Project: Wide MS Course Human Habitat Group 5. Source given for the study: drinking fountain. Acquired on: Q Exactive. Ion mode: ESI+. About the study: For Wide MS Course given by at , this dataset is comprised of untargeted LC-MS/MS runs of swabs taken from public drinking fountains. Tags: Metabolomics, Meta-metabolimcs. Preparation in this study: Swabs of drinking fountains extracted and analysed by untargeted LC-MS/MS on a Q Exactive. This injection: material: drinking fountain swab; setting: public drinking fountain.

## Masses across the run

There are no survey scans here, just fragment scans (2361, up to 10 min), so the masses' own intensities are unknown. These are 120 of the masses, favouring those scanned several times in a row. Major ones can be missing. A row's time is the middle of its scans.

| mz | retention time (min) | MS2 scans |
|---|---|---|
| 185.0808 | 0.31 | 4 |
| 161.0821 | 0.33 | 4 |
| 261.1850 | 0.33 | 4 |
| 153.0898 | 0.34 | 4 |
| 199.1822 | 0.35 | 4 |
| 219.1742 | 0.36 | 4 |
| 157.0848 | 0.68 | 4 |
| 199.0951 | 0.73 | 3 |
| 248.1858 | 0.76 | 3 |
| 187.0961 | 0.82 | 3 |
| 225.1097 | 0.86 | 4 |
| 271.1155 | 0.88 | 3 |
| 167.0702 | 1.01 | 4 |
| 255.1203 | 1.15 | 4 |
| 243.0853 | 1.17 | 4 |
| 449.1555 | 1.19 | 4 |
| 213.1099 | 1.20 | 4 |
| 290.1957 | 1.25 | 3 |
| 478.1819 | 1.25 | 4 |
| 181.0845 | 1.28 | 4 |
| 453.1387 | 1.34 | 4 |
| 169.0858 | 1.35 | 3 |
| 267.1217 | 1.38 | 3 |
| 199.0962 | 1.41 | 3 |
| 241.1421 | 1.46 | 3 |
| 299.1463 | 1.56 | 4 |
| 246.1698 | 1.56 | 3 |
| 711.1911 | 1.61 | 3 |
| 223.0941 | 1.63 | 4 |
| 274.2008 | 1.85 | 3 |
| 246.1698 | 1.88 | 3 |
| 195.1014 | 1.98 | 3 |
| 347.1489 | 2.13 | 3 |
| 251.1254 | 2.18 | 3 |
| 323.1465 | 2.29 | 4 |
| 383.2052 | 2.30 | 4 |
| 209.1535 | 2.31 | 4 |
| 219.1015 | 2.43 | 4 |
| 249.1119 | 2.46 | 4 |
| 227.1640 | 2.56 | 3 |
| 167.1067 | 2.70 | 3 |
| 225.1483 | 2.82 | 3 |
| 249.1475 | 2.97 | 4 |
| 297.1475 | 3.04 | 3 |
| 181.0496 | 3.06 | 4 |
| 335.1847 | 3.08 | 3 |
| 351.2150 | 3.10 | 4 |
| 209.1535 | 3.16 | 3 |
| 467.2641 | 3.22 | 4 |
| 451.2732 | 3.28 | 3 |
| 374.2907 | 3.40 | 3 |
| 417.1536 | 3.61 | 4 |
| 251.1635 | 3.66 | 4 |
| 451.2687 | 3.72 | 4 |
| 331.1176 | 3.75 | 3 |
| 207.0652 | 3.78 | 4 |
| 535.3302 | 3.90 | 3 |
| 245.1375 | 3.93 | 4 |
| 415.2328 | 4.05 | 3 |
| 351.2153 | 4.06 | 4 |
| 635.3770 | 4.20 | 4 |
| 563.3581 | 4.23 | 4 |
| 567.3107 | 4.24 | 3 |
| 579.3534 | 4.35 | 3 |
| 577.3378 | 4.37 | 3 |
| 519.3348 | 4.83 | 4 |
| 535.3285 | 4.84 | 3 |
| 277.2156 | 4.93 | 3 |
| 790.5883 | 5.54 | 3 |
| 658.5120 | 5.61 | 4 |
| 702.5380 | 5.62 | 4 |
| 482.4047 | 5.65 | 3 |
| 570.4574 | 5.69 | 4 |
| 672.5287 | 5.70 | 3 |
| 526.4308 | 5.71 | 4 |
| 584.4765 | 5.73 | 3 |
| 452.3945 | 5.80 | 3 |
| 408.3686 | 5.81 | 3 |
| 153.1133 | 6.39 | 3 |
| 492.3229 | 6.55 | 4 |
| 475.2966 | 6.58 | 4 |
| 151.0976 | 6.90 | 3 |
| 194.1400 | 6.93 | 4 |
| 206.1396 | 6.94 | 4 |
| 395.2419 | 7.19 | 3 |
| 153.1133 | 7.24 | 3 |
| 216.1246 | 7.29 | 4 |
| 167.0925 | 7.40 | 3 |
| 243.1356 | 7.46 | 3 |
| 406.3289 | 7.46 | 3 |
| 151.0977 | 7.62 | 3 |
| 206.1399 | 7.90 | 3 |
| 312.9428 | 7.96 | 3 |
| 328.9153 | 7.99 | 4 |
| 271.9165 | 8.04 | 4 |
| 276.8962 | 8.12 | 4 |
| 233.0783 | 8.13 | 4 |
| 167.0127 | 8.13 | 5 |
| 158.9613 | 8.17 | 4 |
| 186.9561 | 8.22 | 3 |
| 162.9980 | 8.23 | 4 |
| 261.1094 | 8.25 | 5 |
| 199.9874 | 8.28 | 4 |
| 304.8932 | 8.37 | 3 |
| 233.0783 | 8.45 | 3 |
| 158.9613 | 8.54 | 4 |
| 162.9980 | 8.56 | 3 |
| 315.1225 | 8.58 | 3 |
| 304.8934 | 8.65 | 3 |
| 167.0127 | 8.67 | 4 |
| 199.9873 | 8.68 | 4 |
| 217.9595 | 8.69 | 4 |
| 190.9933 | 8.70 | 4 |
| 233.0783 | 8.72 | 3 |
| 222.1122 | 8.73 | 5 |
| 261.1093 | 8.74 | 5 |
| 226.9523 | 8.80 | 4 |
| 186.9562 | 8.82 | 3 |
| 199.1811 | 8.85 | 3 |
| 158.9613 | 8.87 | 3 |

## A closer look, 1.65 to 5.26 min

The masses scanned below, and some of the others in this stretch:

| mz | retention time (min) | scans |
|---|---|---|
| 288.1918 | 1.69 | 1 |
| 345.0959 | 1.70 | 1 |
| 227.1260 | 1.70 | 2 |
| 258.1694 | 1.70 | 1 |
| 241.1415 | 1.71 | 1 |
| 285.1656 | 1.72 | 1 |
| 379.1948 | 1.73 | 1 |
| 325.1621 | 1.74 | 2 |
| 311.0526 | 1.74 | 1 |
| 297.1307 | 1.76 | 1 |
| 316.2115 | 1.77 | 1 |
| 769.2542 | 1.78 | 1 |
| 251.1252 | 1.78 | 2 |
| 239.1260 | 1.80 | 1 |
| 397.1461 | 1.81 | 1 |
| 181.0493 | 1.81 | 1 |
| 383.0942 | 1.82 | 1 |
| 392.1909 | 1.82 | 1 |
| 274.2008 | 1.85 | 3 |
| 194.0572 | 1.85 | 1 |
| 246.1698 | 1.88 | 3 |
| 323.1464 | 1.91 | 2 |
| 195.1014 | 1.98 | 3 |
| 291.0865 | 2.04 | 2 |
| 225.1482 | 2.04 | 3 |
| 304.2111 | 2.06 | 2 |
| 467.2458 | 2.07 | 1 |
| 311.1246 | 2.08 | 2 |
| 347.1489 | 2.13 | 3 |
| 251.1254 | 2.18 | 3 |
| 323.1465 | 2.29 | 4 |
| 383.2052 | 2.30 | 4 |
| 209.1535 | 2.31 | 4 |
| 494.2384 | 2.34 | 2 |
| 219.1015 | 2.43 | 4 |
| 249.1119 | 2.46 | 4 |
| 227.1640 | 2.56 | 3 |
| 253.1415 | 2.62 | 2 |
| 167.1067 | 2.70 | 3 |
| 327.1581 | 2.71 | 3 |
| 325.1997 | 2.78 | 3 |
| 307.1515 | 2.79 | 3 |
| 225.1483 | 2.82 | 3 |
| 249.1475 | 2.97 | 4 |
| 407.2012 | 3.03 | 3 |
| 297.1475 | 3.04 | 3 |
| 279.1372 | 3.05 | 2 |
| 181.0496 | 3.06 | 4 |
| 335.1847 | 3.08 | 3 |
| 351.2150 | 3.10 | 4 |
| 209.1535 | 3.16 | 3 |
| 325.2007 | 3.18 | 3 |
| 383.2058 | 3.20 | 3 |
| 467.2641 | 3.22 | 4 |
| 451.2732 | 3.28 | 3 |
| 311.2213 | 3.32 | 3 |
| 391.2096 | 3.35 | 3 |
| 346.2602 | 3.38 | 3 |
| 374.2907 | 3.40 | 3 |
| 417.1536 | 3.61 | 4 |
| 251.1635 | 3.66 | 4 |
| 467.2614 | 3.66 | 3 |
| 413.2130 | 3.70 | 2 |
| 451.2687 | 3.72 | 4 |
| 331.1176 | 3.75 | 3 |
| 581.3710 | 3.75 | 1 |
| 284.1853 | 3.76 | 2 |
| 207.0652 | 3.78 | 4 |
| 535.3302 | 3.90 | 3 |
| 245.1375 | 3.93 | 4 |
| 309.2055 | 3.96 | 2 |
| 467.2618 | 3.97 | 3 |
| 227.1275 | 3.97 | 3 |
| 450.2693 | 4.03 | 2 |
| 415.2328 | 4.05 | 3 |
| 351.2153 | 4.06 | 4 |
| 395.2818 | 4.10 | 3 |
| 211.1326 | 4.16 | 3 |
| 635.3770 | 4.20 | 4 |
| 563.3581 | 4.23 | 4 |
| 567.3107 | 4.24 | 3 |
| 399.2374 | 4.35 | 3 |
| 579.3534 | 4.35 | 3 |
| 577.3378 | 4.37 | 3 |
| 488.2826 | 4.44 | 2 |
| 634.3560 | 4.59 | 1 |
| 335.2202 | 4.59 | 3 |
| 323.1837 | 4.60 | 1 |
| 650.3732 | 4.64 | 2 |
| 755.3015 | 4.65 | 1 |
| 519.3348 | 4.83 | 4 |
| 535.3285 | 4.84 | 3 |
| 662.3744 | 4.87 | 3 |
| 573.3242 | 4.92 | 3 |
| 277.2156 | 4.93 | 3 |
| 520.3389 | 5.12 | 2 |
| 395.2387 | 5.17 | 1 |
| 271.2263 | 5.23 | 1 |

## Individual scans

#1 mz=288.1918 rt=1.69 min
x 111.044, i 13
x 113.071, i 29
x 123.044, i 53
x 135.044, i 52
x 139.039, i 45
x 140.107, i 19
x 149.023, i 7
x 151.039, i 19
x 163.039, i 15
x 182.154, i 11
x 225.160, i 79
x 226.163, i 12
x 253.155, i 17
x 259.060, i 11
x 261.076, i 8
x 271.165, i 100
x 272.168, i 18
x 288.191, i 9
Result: Ion C13H26N3O4+, likely [M+H]+ of C13H25N3O4; structure open. (p = 0.87).
Annotated peaks:
  288.191 precursor
  271.165 C13H23N2O4+
  253.155 C13H21N2O3+
  225.160 C12H21N2O2+
  182.154 C11H20NO+
  151.039 C8H7O3+
  149.023 C8H5O3+
  140.107 C8H14NO+
  139.039 C7H7O3+
  135.044 C8H7O2+
  123.044 C7H7O2+
  113.071 C5H9N2O+
  111.044 C6H7O2+
Possible structures for C13H25N3O4 [M+H]+ (probability):
  Citrulline-C7:0, CCCCCCC(=O)NC(CCCNC(N)=O)C(=O)O (in silico) (10%)
  not listed (90%)

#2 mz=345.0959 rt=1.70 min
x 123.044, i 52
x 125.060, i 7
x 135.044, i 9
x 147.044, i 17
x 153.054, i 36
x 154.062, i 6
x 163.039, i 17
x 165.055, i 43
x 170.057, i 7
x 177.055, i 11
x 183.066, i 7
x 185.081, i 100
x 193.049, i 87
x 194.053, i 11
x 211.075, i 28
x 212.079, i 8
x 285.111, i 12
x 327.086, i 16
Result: Ion formula probably C18H17O7+. (p = 0.81).
Annotated peaks:
  327.086 C18H15O6+
  211.075 C14H11O2+
  193.049 C10H9O4+
  183.066 C9H11O4+
  177.055 C10H9O3+
  165.055 C9H9O3+
  163.039 C9H7O3+
  153.054 C8H9O3+
  147.044 C9H7O2+
  135.044 C8H7O2+
  125.060 C7H9O2+
  123.044 C7H7O2+

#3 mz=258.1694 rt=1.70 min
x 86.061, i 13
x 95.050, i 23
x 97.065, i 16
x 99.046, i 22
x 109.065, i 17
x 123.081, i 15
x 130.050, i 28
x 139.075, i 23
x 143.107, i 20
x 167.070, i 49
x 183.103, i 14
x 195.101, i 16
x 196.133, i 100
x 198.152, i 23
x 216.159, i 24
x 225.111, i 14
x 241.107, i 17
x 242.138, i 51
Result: Ion formula probably C13H24NO4+. (p = 0.78).
Annotated peaks:
  242.138 C12H20NO4+
  216.159 C11H22NO3+
  196.133 C11H18NO2+
  195.101 C11H15O3+
  143.107 C8H15O2+
  139.075 C8H11O2+
  109.065 C7H9O+
  97.065 C6H9O+
  95.050 C6H7O+

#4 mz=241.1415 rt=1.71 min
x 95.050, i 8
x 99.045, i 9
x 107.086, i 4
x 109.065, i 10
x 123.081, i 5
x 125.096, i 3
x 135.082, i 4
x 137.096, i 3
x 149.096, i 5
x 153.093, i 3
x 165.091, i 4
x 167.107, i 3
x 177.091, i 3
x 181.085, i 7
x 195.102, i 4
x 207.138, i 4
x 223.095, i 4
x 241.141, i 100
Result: Formula: undetermined. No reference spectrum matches.

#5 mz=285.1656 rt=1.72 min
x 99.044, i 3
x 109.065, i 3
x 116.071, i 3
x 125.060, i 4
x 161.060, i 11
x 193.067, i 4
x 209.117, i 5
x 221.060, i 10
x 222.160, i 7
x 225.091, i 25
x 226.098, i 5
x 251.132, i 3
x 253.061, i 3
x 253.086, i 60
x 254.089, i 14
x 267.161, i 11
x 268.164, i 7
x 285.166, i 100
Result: Formula: undetermined. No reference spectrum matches.

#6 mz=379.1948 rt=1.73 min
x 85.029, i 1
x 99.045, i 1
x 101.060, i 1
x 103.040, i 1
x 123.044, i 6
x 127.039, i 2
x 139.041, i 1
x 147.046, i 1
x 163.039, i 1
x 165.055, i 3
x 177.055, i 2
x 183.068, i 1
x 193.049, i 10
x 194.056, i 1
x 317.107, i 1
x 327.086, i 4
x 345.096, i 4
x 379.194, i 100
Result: Low-mass fragments fit 127.039 C6H7O3+, 123.044 C7H7O2+, 101.060 C5H9O2+, 99.045 C5H7O2+, 85.029 C4H5O2+. Formula: undetermined. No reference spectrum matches.

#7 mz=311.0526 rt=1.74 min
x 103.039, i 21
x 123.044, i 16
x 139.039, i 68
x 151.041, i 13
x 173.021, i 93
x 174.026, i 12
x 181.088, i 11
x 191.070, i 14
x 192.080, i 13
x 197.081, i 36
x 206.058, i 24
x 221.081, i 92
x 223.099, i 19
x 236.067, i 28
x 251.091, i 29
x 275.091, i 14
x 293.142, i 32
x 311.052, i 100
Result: Ion formula C15H12NaO6+; adduct and structure open. This ion alone may not settle the call.

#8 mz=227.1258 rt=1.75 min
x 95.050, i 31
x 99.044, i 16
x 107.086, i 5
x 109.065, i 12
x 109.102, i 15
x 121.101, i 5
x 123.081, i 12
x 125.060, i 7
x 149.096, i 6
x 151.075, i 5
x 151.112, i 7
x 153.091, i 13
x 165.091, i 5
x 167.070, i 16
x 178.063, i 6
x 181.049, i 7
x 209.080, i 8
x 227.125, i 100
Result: Low-mass fragments fit 151.112 C10H15O+, 149.096 C10H13O+. Formula: undetermined. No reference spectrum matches.

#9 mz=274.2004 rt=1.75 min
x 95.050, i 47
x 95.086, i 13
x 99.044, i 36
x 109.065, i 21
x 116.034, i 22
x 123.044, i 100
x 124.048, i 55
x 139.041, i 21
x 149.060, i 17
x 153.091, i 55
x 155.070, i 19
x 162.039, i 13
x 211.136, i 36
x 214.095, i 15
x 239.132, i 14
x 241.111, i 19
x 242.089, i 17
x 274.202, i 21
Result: Ion formula probably C14H28NO4+. A better scan would help confirm this. Much of the strong signal is not assigned to this ion.

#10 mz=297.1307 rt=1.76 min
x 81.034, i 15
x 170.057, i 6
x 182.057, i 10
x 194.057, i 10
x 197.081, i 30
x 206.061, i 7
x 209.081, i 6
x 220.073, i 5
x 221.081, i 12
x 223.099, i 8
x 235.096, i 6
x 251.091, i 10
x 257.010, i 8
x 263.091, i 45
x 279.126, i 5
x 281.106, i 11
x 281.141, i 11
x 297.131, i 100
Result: Ion formula probably C13H22NaO6+. This ion alone may not settle the call.

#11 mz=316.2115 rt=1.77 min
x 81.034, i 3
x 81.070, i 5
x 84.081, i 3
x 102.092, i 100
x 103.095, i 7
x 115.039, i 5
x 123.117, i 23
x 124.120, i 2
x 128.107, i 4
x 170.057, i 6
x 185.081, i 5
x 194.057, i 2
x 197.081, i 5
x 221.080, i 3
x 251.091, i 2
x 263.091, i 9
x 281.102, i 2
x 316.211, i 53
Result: Ion C16H30NO5+, likely [M+H]+ of C16H29NO5; structure open. (p = 0.89). Likely class: Fatty Acyls.
Annotated peaks:
  316.211 precursor
  185.081 C9H13O4+
  123.117 C9H15+
  115.039 C5H7O3+
  102.092 C5H12NO+
  81.070 C6H9+
Possible structures for C16H29NO5 [M+H]+ (probability):
  COC(=O)CCC(=O)OCCN1C(C)(C)CC(O)CC1(C)C (11%)
  CC1(C)CC(OC(=O)CCCC(=O)O)CC(C)(C)N1CCO (in silico) (3%)
  COC(=O)CCC(=O)OC1CC(C)(C)N(CCO)C(C)(C)C1 (in silico) (3%)
  not listed (83%)

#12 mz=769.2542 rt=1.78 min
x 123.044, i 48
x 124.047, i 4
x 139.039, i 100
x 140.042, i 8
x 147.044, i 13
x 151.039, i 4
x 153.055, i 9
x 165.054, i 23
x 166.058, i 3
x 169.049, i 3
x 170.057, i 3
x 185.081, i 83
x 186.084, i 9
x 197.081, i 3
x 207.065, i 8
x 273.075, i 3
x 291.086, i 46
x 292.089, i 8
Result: Ion formula probably C35H45O19+. (p = 0.67).
Annotated peaks:
  291.086 C15H15O6+
  207.065 C11H11O4+
  185.081 C9H13O4+
  165.054 C9H9O3+
  153.055 C8H9O3+
  147.044 C9H7O2+
  139.039 C7H7O3+
  123.044 C7H7O2+

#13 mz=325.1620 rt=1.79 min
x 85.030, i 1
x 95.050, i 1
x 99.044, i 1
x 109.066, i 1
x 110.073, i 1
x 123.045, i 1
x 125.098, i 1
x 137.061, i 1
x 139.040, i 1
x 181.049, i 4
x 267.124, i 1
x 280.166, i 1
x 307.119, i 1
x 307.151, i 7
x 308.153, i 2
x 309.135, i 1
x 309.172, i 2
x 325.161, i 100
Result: Ion C15H26NaO6+, likely [M+Na]+ of C15H26O6; structure open.

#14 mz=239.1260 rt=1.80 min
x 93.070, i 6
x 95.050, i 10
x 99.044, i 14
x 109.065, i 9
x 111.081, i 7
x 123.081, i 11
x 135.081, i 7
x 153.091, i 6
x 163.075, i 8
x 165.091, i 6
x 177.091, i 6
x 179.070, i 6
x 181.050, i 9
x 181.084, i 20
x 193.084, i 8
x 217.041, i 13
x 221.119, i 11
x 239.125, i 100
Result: Ion formula probably C11H20NaO4+. The call may need more than this one scan. (p = 0.55).
Annotated peaks:
  239.125 precursor
  193.084 C9H14NaO3+
  181.084 C8H14NaO3+
  165.091 C10H13O2+
  153.091 C9H13O2+
  111.081 C7H11O+
  109.065 C7H9O+
  99.044 C5H7O2+
  95.050 C6H7O+
  93.070 C7H9+

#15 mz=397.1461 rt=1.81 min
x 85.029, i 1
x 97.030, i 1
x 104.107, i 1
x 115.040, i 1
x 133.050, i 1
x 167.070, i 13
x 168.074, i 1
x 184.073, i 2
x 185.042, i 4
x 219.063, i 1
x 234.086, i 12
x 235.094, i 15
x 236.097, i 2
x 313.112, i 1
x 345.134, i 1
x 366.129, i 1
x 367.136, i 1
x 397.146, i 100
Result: [M+Na]+ of C17H26O9; a weak lead is Dihydrosyringin, COc1cc(CCCO)cc(OC)c1OC1OC(CO)C(O)C(O)C1O or something close to it. (p = 0.51).
Annotated peaks:
  397.146 precursor
  367.136 C16H24NaO8+
  235.094 C11H16NaO4+
  234.086 C11H15NaO4+•
  219.063 C10H12NaO4+
  185.042 C6H10NaO5+
  167.070 C9H11O3+
  133.050 C5H9O4+
  115.040 C5H7O3+
  85.029 C4H5O2+
Possible structures for C17H26O9 [M+Na]+ (probability):
  Dihydrosyringin, COc1cc(CCCO)cc(OC)c1OC1OC(CO)C(O)C(O)C1O (41%)
  not listed (59%)

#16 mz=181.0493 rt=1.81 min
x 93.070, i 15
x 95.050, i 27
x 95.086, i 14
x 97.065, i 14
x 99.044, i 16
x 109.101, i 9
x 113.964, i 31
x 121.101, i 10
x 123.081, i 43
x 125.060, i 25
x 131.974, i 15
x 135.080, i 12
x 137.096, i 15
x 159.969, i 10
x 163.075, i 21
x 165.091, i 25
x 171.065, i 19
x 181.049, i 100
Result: Ion formula C9H9O4+; adduct and structure open.

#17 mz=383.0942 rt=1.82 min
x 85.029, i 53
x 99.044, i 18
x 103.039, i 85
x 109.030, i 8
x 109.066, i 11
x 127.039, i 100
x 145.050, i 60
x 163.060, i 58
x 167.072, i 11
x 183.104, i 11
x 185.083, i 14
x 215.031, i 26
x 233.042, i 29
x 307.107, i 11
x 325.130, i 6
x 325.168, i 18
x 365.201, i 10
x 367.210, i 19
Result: Low-mass fragments fit 127.039 C6H7O3+, 103.039 C4H7O3+, 99.044 C5H7O2+, 85.029 C4H5O2+. Formula: undetermined. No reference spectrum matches.

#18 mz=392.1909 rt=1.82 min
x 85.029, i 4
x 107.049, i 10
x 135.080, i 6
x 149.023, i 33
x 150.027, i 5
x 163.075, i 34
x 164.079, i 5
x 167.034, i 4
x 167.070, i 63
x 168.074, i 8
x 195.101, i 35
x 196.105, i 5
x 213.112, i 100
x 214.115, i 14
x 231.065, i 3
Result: Appears at about the same time as scan 15, and together they fit one molecule, C17H26O9, as [M+Na]+ there and [M+NH4]+ here. [M+NH4]+ of C17H26O9; a weak lead is Dihydrosyringin, COc1cc(CCCO)cc(OC)c1OC1OC(CO)C(O)C(O)C1O or something close to it. (p = 0.62). Likely class: Organooxygen compounds.
Annotated peaks:
  213.112 C11H17O4+
  195.101 C11H15O3+
  167.070 C9H11O3+
  167.034 C8H7O4+
  163.075 C10H11O2+
  149.023 C8H5O3+
  107.049 C7H7O+
  85.029 C4H5O2+

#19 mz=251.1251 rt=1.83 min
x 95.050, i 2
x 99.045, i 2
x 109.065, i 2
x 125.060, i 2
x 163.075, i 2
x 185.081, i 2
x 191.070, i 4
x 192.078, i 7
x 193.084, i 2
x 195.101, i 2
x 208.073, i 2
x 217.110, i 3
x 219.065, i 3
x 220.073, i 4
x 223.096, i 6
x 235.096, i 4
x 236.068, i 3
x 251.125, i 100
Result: Ion C12H20NaO4+, likely [M+Na]+ of C12H20O4; structure open.

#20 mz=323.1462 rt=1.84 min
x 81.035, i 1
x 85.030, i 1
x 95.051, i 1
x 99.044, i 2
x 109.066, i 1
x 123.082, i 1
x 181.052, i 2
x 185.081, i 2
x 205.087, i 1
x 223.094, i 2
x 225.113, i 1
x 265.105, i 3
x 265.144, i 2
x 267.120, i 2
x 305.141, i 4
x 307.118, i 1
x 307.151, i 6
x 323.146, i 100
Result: Ion C15H24NaO6+, likely [M+Na]+ of C15H24O6; structure open.

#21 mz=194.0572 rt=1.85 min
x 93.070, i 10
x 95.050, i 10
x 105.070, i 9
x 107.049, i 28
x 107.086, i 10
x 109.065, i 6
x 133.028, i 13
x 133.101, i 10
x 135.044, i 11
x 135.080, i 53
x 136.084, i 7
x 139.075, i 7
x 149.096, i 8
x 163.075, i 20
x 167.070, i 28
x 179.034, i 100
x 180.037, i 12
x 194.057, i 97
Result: Low-mass fragments fit 95.050 C6H7O+. Formula: undetermined. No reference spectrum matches.

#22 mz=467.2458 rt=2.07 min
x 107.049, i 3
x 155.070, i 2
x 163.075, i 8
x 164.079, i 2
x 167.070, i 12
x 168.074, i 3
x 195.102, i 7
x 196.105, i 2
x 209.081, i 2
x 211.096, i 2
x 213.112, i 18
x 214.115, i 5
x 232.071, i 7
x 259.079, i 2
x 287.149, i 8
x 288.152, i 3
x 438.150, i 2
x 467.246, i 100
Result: Low-mass fragments fit 107.049 C7H7O+. Formula: undetermined. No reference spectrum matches.

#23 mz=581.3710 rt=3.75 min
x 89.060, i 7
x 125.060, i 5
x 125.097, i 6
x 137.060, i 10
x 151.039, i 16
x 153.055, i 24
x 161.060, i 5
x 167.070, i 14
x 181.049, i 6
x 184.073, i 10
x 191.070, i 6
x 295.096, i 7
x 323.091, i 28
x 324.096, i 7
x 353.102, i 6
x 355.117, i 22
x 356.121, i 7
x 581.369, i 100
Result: Low-mass fragments fit 153.055 C8H9O3+, 125.060 C7H9O2+, 89.060 C4H9O2+. Commonly read as 89.060 (polyethylene glycol unit), though other structures fit. Formula: undetermined. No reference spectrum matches.

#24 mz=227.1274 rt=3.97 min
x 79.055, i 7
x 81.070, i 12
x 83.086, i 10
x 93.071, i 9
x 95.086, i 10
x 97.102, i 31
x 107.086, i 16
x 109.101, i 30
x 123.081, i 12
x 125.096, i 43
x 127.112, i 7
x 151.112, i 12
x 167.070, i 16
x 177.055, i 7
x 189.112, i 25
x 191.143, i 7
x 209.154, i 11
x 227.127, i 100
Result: Ion formula C12H19O4+; adduct and structure open. Possibly formed in the source. (p = 0.99).
Annotated peaks:
  227.127 precursor
  189.112 C9H17O4+
  167.070 C9H11O3+
  151.112 C10H15O+
  127.112 C8H15O+
  109.101 C8H13+
  107.086 C8H11+
  97.102 C7H13+
  95.086 C7H11+
  83.086 C6H11+
  81.070 C6H9+
  79.055 C6H7+

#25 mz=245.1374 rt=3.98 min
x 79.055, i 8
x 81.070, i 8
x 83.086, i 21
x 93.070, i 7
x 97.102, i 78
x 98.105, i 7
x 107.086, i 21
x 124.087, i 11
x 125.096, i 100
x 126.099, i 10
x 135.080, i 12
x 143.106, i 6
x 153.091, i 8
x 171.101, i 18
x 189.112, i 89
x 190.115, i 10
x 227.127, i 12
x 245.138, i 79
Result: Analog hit: Diethyl 2-methyl-3-oxosuccinate | CCOC(=O)C(=O)C(C)C(=O)OCC | [M+H]+ | delta +42.0470 | +C3H6. Formula C12H20O5, [M+H]+. The scaffold is a hypothesis.
Annotated peaks:
  245.138 precursor
  189.112 C9H17O4+
  171.101 C9H15O3+
  153.091 C9H13O2+
  107.086 C8H11+
  97.102 C7H13+
  93.070 C7H9+
  83.086 C6H11+
  81.070 C6H9+
  79.055 C6H7+

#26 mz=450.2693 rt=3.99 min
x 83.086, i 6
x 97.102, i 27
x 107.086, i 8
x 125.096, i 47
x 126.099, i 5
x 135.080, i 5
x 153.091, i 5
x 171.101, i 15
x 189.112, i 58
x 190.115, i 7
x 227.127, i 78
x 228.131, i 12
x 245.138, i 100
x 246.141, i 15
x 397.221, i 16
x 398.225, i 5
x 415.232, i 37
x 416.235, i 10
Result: Ion formula probably C21H40NO9+.
Annotated peaks:
  415.232 C21H35O8+
  397.221 C21H33O7+
  245.138 C12H21O5+
  227.127 C12H19O4+
  189.112 C9H17O4+
  171.101 C9H15O3+
  153.091 C9H13O2+
  107.086 C8H11+
  97.102 C7H13+
  83.086 C6H11+

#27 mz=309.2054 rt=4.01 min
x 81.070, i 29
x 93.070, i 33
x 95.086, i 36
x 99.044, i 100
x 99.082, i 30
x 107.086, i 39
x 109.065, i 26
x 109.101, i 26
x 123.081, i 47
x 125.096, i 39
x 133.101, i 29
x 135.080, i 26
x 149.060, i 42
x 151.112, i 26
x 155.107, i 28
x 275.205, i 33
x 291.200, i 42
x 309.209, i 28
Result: Ion formula C18H29O4+; adduct and structure open. (p = 1.00).
Annotated peaks:
  309.209 precursor
  155.107 C9H15O2+
  151.112 C10H15O+
  149.060 C9H9O2+
  133.101 C10H13+
  109.101 C8H13+
  109.065 C7H9O+
  107.086 C8H11+
  99.044 C5H7O2+
  95.086 C7H11+
  93.070 C7H9+
  81.070 C6H9+

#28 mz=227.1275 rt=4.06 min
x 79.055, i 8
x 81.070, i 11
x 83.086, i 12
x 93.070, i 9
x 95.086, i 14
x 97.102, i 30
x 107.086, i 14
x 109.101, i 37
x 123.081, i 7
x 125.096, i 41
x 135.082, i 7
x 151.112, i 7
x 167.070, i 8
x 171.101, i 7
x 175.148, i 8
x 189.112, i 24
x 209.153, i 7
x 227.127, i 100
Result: Comes out with scan 25, and together they fit one molecule, C12H20O5, as [M+H]+ there and [M+H-H2O]+ here. The ion is then C12H19O4+.
Annotated peaks:
  227.127 precursor
  189.112 C9H17O4+
  171.101 C9H15O3+
  167.070 C9H11O3+
  151.112 C10H15O+
  109.101 C8H13+
  107.086 C8H11+
  97.102 C7H13+
  95.086 C7H11+
  93.070 C7H9+
  83.086 C6H11+
  81.070 C6H9+
  79.055 C6H7+

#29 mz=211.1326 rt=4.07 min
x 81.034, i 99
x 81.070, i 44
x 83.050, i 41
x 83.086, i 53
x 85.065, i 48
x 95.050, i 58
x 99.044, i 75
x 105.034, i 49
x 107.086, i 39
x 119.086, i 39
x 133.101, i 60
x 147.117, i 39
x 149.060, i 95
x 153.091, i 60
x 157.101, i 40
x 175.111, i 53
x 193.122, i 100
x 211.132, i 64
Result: Ion C12H19O3+, likely [M+H]+ of C12H18O3; structure open. (p = 0.94).
Annotated peaks:
  211.132 precursor
  193.122 C12H17O2+
  175.111 C12H15O+
  157.101 C12H13+
  153.091 C9H13O2+
  149.060 C9H9O2+
  147.117 C11H15+
  133.101 C10H13+
  119.086 C9H11+
  107.086 C8H11+
  105.034 C7H5O+
  99.044 C5H7O2+
  95.050 C6H7O+
  85.065 C5H9O+
  83.086 C6H11+
  83.050 C5H7O+
  81.070 C6H9+
  81.034 C5H5O+

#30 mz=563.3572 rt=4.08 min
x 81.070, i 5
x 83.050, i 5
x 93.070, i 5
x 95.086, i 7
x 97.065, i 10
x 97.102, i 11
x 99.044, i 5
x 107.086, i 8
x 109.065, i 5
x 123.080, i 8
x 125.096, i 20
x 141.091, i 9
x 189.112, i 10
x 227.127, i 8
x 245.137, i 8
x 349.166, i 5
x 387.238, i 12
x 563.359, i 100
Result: Formula only (level 4): ion C32H51O8+; adduct uncertain.
Annotated peaks:
  563.359 precursor
  387.238 C20H35O7+
  349.166 C19H25O6+
  245.137 C12H21O5+
  227.127 C12H19O4+
  189.112 C9H17O4+
  141.091 C8H13O2+
  109.065 C7H9O+
  107.086 C8H11+
  99.044 C5H7O2+
  97.102 C7H13+
  97.065 C6H9O+
  95.086 C7H11+
  93.070 C7H9+
  83.050 C5H7O+
  81.070 C6H9+

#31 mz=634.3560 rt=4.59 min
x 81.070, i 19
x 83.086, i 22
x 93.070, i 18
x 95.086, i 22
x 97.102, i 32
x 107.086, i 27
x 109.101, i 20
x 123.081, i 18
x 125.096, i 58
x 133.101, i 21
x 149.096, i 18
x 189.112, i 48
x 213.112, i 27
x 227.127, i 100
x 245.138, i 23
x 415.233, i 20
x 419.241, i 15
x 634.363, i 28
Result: Low-mass fragments fit 149.096 C10H13O+, 133.101 C10H13+, 109.101 C8H13+, 107.086 C8H11+, 97.102 C7H13+, 95.086 C7H11+, 93.070 C7H9+, 83.086 C6H11+, 81.070 C6H9+. Formula candidates: C27H57NO13P+, score 0.14. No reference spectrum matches.

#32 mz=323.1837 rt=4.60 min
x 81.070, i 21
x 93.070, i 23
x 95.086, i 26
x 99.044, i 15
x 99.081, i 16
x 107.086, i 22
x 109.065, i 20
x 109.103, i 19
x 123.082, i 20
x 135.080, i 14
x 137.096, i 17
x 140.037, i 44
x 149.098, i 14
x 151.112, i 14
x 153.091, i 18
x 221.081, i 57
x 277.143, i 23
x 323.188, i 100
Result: Low-mass fragments fit 151.112 C10H15O+, 137.096 C9H13O+, 109.065 C7H9O+, 107.086 C8H11+, 99.081 C6H11O+, 99.044 C5H7O2+, 95.086 C7H11+, 93.070 C7H9+, 81.070 C6H9+. Formula: undetermined. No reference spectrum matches.

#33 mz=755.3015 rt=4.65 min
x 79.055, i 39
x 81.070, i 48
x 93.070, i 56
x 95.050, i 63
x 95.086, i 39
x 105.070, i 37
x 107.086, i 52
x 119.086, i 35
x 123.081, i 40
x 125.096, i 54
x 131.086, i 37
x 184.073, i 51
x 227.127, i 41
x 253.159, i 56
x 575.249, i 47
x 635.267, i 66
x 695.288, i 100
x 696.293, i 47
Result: Low-mass fragments fit 131.086 C10H11+, 119.086 C9H11+, 107.086 C8H11+, 105.070 C8H9+, 95.086 C7H11+, 95.050 C6H7O+, 93.070 C7H9+, 81.070 C6H9+, 79.055 C6H7+. Formula: undetermined. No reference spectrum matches.

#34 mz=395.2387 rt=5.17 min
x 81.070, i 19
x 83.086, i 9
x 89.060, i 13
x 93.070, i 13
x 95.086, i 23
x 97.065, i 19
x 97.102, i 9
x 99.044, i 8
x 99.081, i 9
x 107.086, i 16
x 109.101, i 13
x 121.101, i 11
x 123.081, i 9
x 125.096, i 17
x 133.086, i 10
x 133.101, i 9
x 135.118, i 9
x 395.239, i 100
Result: Ion C20H36NaO6+, likely [M+Na]+ of C20H36O6; structure open. This ion alone may not settle the call. (p = 0.89).
Annotated peaks:
  395.239 precursor
  133.101 C10H13+
  133.086 C6H13O3+
  109.101 C8H13+
  107.086 C8H11+
  99.081 C6H11O+
  99.044 C5H7O2+
  97.102 C7H13+
  97.065 C6H9O+
  95.086 C7H11+
  93.070 C7H9+
  89.060 C4H9O2+
  83.086 C6H11+
  81.070 C6H9+

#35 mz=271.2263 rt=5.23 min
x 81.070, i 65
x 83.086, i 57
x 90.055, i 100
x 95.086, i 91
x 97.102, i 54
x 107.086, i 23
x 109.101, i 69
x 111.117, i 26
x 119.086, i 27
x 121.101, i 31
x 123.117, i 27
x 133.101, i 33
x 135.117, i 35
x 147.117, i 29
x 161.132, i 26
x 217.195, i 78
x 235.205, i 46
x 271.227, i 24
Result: Ion C16H31O3+, likely [M+H]+ of C16H30O3; structure open. (p = 0.92).
Annotated peaks:
  271.227 precursor
  235.205 C16H27O+
  217.195 C16H25+
  147.117 C11H15+
  135.117 C10H15+
  133.101 C10H13+
  123.117 C9H15+
  119.086 C9H11+
  111.117 C8H15+
  109.101 C8H13+
  107.086 C8H11+
  97.102 C7H13+
  95.086 C7H11+
  83.086 C6H11+
  81.070 C6H9+

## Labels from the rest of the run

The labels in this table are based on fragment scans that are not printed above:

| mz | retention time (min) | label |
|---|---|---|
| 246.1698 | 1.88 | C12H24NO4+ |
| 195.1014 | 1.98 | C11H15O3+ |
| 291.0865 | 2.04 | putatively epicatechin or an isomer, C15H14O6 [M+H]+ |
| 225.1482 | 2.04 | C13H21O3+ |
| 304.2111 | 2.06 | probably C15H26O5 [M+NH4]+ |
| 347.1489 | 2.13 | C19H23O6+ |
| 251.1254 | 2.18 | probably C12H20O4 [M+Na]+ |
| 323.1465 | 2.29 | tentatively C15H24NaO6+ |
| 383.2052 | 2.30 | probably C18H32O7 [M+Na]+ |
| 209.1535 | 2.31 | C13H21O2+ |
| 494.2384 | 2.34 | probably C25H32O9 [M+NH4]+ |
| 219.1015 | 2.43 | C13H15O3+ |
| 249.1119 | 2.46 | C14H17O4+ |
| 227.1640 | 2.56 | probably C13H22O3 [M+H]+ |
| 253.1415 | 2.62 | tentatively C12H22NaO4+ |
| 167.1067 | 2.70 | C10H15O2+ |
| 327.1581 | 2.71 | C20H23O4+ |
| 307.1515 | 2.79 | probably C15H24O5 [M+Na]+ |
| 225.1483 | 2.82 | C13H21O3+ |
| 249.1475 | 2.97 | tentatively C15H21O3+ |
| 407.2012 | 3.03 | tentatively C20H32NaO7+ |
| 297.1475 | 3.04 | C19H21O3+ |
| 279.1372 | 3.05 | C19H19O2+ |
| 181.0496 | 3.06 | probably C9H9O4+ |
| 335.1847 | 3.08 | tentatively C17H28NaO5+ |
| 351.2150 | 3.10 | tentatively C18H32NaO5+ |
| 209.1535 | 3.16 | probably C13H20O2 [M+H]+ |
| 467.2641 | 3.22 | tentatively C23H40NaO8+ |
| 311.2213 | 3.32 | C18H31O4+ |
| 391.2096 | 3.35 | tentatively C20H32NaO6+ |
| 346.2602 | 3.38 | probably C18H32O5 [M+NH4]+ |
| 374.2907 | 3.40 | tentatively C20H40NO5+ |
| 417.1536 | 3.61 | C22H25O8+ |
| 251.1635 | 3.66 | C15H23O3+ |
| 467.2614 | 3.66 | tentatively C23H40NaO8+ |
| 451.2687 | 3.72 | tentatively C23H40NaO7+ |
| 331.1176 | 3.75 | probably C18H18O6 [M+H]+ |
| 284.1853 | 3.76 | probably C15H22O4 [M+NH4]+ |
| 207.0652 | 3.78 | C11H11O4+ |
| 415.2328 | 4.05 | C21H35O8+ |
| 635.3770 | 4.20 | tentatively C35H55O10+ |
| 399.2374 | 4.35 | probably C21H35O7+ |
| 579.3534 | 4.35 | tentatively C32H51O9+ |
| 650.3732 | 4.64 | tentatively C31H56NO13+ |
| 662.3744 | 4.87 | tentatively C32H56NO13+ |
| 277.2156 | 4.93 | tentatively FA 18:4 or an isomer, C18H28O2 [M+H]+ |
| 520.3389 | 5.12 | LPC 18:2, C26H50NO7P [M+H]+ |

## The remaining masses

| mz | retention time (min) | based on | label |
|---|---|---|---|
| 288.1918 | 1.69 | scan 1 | probably C13H25N3O4 [M+H]+ |
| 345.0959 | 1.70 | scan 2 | tentatively C18H17O7+ |
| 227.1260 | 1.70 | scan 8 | not assigned |
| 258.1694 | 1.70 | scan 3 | tentatively C13H24NO4+ |
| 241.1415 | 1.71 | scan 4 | not assigned |
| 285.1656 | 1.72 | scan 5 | not assigned |
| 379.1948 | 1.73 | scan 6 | not assigned |
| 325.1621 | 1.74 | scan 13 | probably C15H26O6 [M+Na]+ |
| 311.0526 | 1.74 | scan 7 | probably C15H12NaO6+ |
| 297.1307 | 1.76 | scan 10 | tentatively C13H22NaO6+ |
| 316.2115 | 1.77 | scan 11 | probably C16H29NO5 [M+H]+ |
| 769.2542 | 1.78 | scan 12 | tentatively C35H45O19+ |
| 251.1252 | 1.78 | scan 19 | probably C12H20O4 [M+Na]+ |
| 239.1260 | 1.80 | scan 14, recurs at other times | tentatively C11H20NaO4+ (perhaps background, or a peak's tail) |
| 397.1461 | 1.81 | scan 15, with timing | probably [M+Na]+ of the molecule that gives 392.1909 (tentatively Dihydrosyringin or an isomer) |
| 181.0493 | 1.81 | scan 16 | probably C9H9O4+ |
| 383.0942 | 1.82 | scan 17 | not assigned |
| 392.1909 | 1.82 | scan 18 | tentatively Dihydrosyringin or an isomer, C17H26O9 [M+NH4]+ |
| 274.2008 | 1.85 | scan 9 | tentatively C14H28NO4+ (the spectrum may be mixed) |
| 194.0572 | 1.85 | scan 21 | not assigned |
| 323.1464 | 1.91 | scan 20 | probably C15H24O6 [M+Na]+ |
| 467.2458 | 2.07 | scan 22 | not assigned |
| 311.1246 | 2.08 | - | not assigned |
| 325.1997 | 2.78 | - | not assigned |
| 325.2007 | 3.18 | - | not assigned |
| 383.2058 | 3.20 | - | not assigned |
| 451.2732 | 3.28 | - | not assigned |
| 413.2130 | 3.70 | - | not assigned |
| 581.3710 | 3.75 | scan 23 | not assigned |
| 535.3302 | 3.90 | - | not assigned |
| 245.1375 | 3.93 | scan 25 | probably C12H20O5 [M+H]+ |
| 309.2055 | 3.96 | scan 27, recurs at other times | C18H29O4+ (perhaps background, or a peak's tail) |
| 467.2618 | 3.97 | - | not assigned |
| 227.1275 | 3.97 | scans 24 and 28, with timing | probably [M+H-H2O]+ of the molecule that gives 245.1375 (C12H20O5) |
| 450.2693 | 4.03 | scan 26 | tentatively C21H40NO9+ |
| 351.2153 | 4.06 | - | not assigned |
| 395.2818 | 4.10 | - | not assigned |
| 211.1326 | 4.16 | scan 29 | probably C12H18O3 [M+H]+ |
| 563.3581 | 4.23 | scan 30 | C32H51O8+ |
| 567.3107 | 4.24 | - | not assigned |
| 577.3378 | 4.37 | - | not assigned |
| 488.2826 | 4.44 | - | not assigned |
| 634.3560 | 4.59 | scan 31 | not assigned |
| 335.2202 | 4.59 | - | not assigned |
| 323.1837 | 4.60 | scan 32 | not assigned |
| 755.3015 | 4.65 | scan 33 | not assigned |
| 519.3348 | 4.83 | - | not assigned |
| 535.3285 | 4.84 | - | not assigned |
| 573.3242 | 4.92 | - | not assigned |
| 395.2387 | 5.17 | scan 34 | probably C20H36O6 [M+Na]+ |
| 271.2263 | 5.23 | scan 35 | probably C16H30O3 [M+H]+ |

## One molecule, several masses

- At 1.82 min, 2 masses probably come from one molecule, tentatively Dihydrosyringin or an isomer (C17H26O9): 392.1909 [M+NH4]+ and 397.1461 [M+Na]+.
- At 3.93 min, 2 masses probably come from one molecule, C12H20O5: 245.1375 [M+H]+ and 227.1275 [M+H-H2O]+.